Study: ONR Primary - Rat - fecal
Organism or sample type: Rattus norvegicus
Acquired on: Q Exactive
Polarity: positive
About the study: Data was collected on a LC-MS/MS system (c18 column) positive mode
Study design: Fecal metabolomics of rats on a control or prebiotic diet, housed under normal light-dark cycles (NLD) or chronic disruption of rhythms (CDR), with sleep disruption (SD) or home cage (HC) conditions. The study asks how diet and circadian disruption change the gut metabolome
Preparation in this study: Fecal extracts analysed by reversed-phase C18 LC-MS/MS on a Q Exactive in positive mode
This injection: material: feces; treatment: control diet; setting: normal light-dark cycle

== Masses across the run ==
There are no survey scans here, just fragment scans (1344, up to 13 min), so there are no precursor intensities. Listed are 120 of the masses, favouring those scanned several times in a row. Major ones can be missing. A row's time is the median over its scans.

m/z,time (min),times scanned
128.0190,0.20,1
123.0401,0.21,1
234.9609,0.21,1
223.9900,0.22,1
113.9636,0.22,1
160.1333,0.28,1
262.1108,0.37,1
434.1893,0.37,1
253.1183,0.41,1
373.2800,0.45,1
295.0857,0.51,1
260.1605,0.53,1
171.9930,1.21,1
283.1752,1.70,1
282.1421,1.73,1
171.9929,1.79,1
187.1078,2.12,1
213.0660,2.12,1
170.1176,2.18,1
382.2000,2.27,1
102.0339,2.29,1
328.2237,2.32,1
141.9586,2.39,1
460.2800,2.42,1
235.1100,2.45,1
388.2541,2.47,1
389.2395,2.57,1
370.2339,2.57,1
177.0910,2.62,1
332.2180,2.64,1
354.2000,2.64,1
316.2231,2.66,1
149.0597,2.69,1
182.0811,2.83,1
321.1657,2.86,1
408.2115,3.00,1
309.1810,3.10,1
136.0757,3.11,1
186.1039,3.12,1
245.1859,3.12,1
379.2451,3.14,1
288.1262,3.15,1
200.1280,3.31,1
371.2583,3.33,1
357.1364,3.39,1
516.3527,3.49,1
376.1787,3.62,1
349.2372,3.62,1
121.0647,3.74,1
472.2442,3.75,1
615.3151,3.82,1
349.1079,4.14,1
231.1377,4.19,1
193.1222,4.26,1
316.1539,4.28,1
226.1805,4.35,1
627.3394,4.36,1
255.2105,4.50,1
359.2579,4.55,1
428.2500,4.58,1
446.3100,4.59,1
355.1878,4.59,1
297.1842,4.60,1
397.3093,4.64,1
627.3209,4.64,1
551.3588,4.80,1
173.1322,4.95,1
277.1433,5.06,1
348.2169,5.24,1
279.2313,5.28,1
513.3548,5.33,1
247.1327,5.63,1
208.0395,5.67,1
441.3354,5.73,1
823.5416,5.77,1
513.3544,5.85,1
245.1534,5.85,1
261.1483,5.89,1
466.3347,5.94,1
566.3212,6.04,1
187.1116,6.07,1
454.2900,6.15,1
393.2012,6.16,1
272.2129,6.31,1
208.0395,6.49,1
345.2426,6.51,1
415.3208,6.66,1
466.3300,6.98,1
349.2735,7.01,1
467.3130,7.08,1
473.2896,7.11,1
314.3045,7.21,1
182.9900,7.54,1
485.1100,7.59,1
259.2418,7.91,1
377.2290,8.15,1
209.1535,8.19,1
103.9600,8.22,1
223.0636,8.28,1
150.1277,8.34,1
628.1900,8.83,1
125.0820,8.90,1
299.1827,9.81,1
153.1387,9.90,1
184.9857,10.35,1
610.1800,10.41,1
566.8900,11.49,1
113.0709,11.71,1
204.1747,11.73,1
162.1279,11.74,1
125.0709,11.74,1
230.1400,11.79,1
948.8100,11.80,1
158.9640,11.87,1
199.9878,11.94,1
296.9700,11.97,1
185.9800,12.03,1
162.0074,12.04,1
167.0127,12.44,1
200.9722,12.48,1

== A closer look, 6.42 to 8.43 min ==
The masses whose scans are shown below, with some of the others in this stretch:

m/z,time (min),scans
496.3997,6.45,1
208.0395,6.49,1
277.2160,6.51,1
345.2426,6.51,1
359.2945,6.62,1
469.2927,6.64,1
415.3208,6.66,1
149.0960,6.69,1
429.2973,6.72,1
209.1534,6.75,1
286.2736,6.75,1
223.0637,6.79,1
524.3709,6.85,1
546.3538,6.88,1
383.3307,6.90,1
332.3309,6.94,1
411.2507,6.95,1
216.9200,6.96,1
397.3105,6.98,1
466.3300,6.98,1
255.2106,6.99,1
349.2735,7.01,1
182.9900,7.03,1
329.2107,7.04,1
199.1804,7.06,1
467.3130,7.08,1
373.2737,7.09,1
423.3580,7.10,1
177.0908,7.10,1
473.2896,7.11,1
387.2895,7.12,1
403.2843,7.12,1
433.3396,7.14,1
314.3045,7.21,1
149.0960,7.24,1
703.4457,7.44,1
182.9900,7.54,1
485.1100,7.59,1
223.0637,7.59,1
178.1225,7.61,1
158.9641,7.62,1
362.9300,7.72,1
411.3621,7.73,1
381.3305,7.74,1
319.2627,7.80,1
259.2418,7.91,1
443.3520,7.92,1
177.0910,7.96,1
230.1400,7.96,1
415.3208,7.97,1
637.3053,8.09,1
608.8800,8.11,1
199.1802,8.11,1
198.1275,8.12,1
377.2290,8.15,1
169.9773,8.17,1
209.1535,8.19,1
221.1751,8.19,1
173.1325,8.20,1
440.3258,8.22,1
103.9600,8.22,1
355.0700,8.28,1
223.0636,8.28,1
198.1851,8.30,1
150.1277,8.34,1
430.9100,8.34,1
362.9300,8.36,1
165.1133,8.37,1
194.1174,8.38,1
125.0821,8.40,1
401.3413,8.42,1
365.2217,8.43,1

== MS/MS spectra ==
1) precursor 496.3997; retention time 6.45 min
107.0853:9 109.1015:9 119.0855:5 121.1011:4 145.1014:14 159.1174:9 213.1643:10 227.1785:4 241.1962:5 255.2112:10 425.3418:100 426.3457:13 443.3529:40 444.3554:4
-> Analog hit: trihydroxycholestanoic acid | CC(CCCC(C)C1CCC2C3C(O)CC4CC(O)CCC4(C)C3CC(O)C12C)C(=O)O | [M+NH4]+ | delta +28.0313 | +C2H4. That gives C29H50O5 ([M+NH4]+). The link is tentative.
Peaks:
  443.3529 C29H47O3+
  425.3418 C29H45O2+
  255.2112 C19H27+
  241.1962 C18H25+
  213.1643 C16H21+
  159.1174 C12H15+
  145.1014 C11H13+
  121.1011 C9H13+
  119.0855 C9H11+
  109.1015 C8H13+
  107.0853 C8H11+

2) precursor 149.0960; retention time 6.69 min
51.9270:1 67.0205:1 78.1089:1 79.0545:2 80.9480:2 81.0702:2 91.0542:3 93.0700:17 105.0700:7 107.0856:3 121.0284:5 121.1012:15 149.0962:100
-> Ion formula C10H13O+; adduct and structure open. Estimated probability 1.00.
Peaks:
  149.0962 C10H13O+ (precursor)
  121.1012 C9H13+
  107.0856 C8H11+
  105.0700 C8H9+
  93.0700 C7H9+
  91.0542 C7H7+
  81.0702 C6H9+
  79.0545 C6H7+

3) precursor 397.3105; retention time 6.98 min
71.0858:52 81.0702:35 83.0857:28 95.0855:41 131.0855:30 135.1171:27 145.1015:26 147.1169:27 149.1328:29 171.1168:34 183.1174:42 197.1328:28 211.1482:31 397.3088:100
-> Ion formula C27H41O2+; adduct and structure open. Estimated probability 1.00.
Peaks:
  397.3088 C27H41O2+ (precursor)
  211.1482 C16H19+
  197.1328 C15H17+
  183.1174 C14H15+
  171.1168 C13H15+
  149.1328 C11H17+
  147.1169 C11H15+
  145.1015 C11H13+
  135.1171 C10H15+
  131.0855 C10H11+
  95.0855 C7H11+
  83.0857 C6H11+
  81.0702 C6H9+
  71.0858 C5H11+

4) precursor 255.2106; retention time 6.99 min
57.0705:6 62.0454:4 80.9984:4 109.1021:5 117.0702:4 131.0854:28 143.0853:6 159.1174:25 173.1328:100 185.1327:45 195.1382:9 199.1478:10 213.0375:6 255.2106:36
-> Ion formula C19H27+; adduct and structure open. Estimated probability 1.00.
Possible structures (probability):
  18-Norabieta-8,11,13-trien-4-ol, CC(C)c1ccc2c(c1)CCC1C(C)(O)CCCC21C as [M+H-H2O]+: 0.30
  C=C1CCCC2(C)c3ccc(C(C)C)cc3CCC12 as [M+H]+: 0.17
  CC1=CCC2(C)c3ccc(C(C)C)cc3CCC2C1 as [M+H]+: 0.04
  none of these: 0.49
Peaks:
  255.2106 C19H27+ (precursor)
  199.1478 C15H19+
  185.1327 C14H17+
  173.1328 C13H17+
  159.1174 C12H15+
  143.0853 C11H11+
  131.0854 C10H11+
  117.0702 C9H9+
  109.1021 C8H13+
  57.0705 C4H9+

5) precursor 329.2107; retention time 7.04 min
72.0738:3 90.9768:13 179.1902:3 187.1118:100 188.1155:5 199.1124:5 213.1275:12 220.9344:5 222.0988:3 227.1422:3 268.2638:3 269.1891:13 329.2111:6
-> C21H29O3+; most likely C21H28O3 as [M+H]+. No structure assigned. Estimated probability 0.96.
Possible structures for C21H28O3 [M+H]+ (probability):
  methyl 7-oxodehydroabietate, COC(=O)C1(C)CCCC2(C)c3ccc(C(C)C)cc3C(=O)CC12: 0.49
  COC(=O)C1(C)CCCC2(C)c3cc(O)c(C(C)C)cc3C=CC12: 0.14
  C=C(C)c1cc(O)cc2c1CCC1C(C)(C(=O)OC)CCCC21C: 0.06
  none of these: 0.31
Peaks:
  329.2111 C21H29O3+ (precursor)
  269.1891 C19H25O+
  213.1275 C15H17O+
  199.1124 C14H15O+
  187.1118 C13H15O+

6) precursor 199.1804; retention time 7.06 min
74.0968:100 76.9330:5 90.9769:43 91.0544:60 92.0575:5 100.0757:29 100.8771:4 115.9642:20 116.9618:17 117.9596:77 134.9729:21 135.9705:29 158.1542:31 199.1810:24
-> Ion formula C11H23N2O+; adduct and structure open. Estimated probability 0.96.
Peaks:
  199.1810 C11H23N2O+ (precursor)
  158.1542 C9H20NO+
  100.0757 C5H10NO+
  91.0544 C7H7+
  74.0968 C4H12N+

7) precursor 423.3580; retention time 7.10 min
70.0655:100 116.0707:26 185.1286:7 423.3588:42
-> Tentative composition C25H47N2O3+. Estimated probability 0.65. Likely class: Carboxylic acids and derivatives.
Peaks:
  423.3588 C25H47N2O3+ (precursor)
  185.1286 C9H17N2O2+
  116.0707 C5H10NO2+
  70.0655 C4H8N+

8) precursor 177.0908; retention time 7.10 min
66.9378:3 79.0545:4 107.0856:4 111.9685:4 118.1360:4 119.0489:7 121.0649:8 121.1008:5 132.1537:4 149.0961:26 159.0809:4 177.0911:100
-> Ion formula C11H13O2+; adduct and structure open. Estimated probability 1.00.
Peaks:
  177.0911 C11H13O2+ (precursor)
  159.0809 C11H11O+
  149.0961 C10H13O+
  121.1008 C9H13+
  121.0649 C8H9O+
  119.0489 C8H7O+
  107.0856 C8H11+
  79.0545 C6H7+

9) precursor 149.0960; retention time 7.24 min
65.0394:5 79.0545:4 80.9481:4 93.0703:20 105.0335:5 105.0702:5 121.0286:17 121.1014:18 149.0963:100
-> Ion formula C10H13O+; adduct and structure open. Estimated probability 1.00.
Possible structures for C10H12O [M+H]+ (probability):
  Mesitaldehyde, Cc1cc(C)c(C=O)c(C)c1: 0.09
  Cuminaldehyde, CC(C)c1ccc(C=O)cc1: 0.03
  2,4,5-trimethylbenzaldehyde, Cc1cc(C)c(C=O)cc1C: 0.03
  none of these: 0.85
Peaks:
  149.0963 C10H13O+ (precursor)
  121.1014 C9H13+
  105.0702 C8H9+
  105.0335 C7H5O+
  93.0703 C7H9+
  79.0545 C6H7+
  65.0394 C5H5+

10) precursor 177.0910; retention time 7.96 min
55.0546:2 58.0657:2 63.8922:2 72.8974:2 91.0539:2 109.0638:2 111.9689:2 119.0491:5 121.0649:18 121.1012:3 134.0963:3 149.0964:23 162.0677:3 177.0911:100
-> Ion formula C11H13O2+; adduct and structure open. Estimated probability 1.00.
Peaks:
  177.0911 C11H13O2+ (precursor)
  162.0677 C10H10O2+•
  149.0964 C10H13O+
  121.1012 C9H13+
  121.0649 C8H9O+
  119.0491 C8H7O+
  91.0539 C7H7+
  55.0546 C4H7+

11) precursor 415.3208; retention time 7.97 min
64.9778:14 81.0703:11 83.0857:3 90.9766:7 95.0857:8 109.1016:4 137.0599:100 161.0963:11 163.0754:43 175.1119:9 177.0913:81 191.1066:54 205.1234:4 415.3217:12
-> Ion formula C27H43O3+; adduct and structure open. Estimated probability 0.99.
Peaks:
  415.3217 C27H43O3+ (precursor)
  191.1066 C12H15O2+
  177.0913 C11H13O2+
  175.1119 C12H15O+
  163.0754 C10H11O2+
  161.0963 C11H13O+
  137.0599 C8H9O2+
  109.1016 C8H13+
  95.0857 C7H11+
  81.0703 C6H9+

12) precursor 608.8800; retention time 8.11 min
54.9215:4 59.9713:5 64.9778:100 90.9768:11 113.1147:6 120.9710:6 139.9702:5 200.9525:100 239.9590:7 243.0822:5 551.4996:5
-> Likely inorganic or metal-containing ion. Estimated probability 0.80.

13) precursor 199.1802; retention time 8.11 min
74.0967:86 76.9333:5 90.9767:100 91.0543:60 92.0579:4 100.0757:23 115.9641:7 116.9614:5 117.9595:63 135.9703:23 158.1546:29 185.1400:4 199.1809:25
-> Tentative composition C11H23N2O+. Estimated probability 0.61.
Possible structures for C11H22N2O [M+H]+ (probability):
  3-cyclohexyl-1,1-diethylurea, CCN(CC)C(=O)NC1CCCCC1: 0.49
  none of these: 0.51
Peaks:
  199.1809 C11H23N2O+ (precursor)
  158.1546 C9H20NO+
  100.0757 C5H10NO+
  91.0543 C7H7+
  74.0967 C4H12N+

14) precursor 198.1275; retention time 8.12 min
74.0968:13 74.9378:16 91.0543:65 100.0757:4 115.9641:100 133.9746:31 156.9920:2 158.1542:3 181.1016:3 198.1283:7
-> Ion formula C14H16N+; adduct and structure open. Much of the strong signal is not assigned to this ion.

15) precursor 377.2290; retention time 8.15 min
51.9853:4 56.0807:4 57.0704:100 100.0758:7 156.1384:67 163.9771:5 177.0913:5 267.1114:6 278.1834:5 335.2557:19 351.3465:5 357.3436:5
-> Small ions: 156.1384 C9H18NO+, 100.0758 C5H10NO+, 57.0704 C4H9+. Candidate ion formulas, none certain: C17H33N2O7+ 0.09. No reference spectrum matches.

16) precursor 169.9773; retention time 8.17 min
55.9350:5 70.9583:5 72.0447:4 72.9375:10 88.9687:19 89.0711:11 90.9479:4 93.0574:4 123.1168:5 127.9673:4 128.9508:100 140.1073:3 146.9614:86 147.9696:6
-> Likely inorganic or metal-containing ion. Estimated probability 0.80.

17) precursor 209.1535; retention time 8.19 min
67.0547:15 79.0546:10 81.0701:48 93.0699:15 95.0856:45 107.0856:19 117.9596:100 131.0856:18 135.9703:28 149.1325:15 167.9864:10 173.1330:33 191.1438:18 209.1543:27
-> Ion formula C13H21O2+; adduct and structure open. Estimated probability 1.00.
Peaks:
  209.1543 C13H21O2+ (precursor)
  191.1438 C13H19O+
  173.1330 C13H17+
  149.1325 C11H17+
  131.0856 C10H11+
  107.0856 C8H11+
  95.0856 C7H11+
  93.0699 C7H9+
  81.0701 C6H9+
  79.0546 C6H7+
  67.0547 C5H7+

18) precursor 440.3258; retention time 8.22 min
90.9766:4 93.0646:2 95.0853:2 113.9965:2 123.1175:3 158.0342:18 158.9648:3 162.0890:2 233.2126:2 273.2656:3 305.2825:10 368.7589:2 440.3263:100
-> Small ions: 123.1175 C9H15+, 95.0853 C7H11+. No formula scored well. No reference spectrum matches.

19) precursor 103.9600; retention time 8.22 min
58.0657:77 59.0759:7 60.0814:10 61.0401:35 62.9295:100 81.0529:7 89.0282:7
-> Likely inorganic or metal-containing ion. A better scan would help confirm this. Estimated probability 0.78.

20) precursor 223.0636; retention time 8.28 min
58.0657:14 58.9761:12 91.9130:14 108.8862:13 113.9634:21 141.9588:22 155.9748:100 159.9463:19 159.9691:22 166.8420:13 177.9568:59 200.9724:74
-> Likely inorganic or metal-containing ion. Estimated probability 0.80.

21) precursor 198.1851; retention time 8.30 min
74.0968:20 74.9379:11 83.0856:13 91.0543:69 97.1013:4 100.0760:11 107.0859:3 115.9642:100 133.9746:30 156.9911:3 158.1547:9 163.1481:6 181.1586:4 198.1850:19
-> Tentative composition C12H24NO+. Much of the strong signal is not assigned to this ion.

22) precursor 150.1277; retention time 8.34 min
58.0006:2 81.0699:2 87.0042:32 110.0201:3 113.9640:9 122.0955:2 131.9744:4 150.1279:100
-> Tentative composition C10H16N+.

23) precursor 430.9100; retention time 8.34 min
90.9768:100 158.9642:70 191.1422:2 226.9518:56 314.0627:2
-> Likely salt cluster ion. Estimated probability 0.80.

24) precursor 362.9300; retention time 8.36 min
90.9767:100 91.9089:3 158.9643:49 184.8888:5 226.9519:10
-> Likely salt cluster ion. Estimated probability 0.97.

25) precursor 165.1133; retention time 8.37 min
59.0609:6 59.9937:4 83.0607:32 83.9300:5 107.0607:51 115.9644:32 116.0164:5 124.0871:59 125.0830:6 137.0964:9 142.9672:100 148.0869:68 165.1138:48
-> Tentative composition C8H13N4+. Estimated probability 0.80.
Peaks:
  165.1138 C8H13N4+ (precursor)
  148.0869 C8H10N3+
  125.0830 C5H9N4+
  124.0871 C6H10N3+
  107.0607 C6H7N2+
  83.0607 C4H7N2+
  59.0609 C2H7N2+

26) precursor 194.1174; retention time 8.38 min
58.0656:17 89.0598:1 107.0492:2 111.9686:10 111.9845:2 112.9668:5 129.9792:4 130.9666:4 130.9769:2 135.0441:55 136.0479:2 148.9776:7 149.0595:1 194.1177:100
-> C11H16NO2+; most likely C11H16NO2 as [M]+. No structure assigned. Estimated probability 0.74.
Possible structures for C11H16NO2 [M]+ (probability):
  (4-carboxyphenyl)methyl-trimethylazanium, C[N+](C)(C)Cc1ccc(C(=O)O)cc1: 0.53
  none of these: 0.47
Peaks:
  194.1177 C11H16NO2+ (precursor)
  135.0441 C8H7O2+
  58.0656 C3H8N+

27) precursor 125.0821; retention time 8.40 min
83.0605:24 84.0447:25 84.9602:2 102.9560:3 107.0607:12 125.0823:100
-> Ion formula C5H9N4+; adduct and structure open. A better scan would help confirm this.

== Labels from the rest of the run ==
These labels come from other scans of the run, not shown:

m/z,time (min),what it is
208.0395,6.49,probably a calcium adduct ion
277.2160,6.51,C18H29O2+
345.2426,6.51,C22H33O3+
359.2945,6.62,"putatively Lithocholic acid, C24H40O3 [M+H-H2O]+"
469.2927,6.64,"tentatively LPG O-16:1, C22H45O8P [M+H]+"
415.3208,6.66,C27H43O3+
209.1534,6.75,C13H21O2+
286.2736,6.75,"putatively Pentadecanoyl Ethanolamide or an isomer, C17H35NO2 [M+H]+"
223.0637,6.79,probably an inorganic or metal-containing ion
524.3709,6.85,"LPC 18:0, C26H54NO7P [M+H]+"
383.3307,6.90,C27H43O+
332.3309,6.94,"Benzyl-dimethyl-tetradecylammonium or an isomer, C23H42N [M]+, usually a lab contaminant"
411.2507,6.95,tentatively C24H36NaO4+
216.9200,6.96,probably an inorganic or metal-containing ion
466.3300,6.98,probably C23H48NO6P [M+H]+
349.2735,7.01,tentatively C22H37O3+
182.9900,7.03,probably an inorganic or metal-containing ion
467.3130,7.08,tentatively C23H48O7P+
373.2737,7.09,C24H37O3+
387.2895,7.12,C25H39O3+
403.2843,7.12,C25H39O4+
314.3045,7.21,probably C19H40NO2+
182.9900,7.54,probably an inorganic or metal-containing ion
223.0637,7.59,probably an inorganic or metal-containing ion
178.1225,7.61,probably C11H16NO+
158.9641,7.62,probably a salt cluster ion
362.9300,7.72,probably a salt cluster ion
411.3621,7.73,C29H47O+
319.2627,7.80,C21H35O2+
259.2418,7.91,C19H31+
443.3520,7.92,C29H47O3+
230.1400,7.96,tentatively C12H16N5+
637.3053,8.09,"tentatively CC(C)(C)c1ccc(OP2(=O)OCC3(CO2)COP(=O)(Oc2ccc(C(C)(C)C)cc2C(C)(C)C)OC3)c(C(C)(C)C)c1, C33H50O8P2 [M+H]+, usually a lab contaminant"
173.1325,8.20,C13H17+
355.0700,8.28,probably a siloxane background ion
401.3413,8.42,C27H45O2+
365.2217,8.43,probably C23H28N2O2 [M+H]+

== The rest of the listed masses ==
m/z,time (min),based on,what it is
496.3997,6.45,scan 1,probably C29H50O5 [M+NH4]+
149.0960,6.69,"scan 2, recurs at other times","C10H13O+ (perhaps background, or a peak's tail)"
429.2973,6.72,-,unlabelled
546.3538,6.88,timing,probably [M+Na]+ of the molecule that gives 524.3709 (LPC 18:0)
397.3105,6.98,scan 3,C27H41O2+
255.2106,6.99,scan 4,C19H27+
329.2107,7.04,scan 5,probably C21H28O3 [M+H]+
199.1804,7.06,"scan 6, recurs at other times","C11H23N2O+ (perhaps background, or a peak's tail)"
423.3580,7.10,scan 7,tentatively C25H47N2O3+
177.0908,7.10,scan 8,C11H13O2+
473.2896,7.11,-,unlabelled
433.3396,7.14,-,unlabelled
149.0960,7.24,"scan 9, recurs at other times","C10H13O+ (perhaps background, or a peak's tail)"
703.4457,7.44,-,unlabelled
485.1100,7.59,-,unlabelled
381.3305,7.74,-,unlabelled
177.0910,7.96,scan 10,C11H13O2+
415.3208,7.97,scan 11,C27H43O3+
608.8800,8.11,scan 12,probably an inorganic or metal-containing ion
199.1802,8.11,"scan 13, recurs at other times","tentatively C11H23N2O+ (perhaps background, or a peak's tail)"
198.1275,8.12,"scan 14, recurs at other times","probably C14H16N+ (the spectrum may be mixed) (perhaps background, or a peak's tail)"
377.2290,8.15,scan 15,unlabelled
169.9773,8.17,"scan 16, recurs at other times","probably an inorganic or metal-containing ion (perhaps background, or a peak's tail)"
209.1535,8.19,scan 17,C13H21O2+
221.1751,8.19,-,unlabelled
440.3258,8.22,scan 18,unlabelled
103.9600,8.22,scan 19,probably an inorganic or metal-containing ion
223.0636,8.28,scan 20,probably an inorganic or metal-containing ion
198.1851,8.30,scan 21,tentatively C12H24NO+ (the spectrum may be mixed)
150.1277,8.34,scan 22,tentatively C10H16N+
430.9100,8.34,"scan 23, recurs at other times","probably a salt cluster ion (perhaps background, or a peak's tail)"
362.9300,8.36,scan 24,probably a salt cluster ion
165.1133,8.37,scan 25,tentatively C8H13N4+
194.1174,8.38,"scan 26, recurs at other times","probably C11H16NO2 [M]+ (perhaps background, or a peak's tail)"
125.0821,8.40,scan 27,probably C5H9N4+

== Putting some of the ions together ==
- At 6.85 min, 2 masses probably come from one molecule, LPC 18:0 (C26H54NO7P): 524.3709 [M+H]+ and 546.3538 [M+Na]+.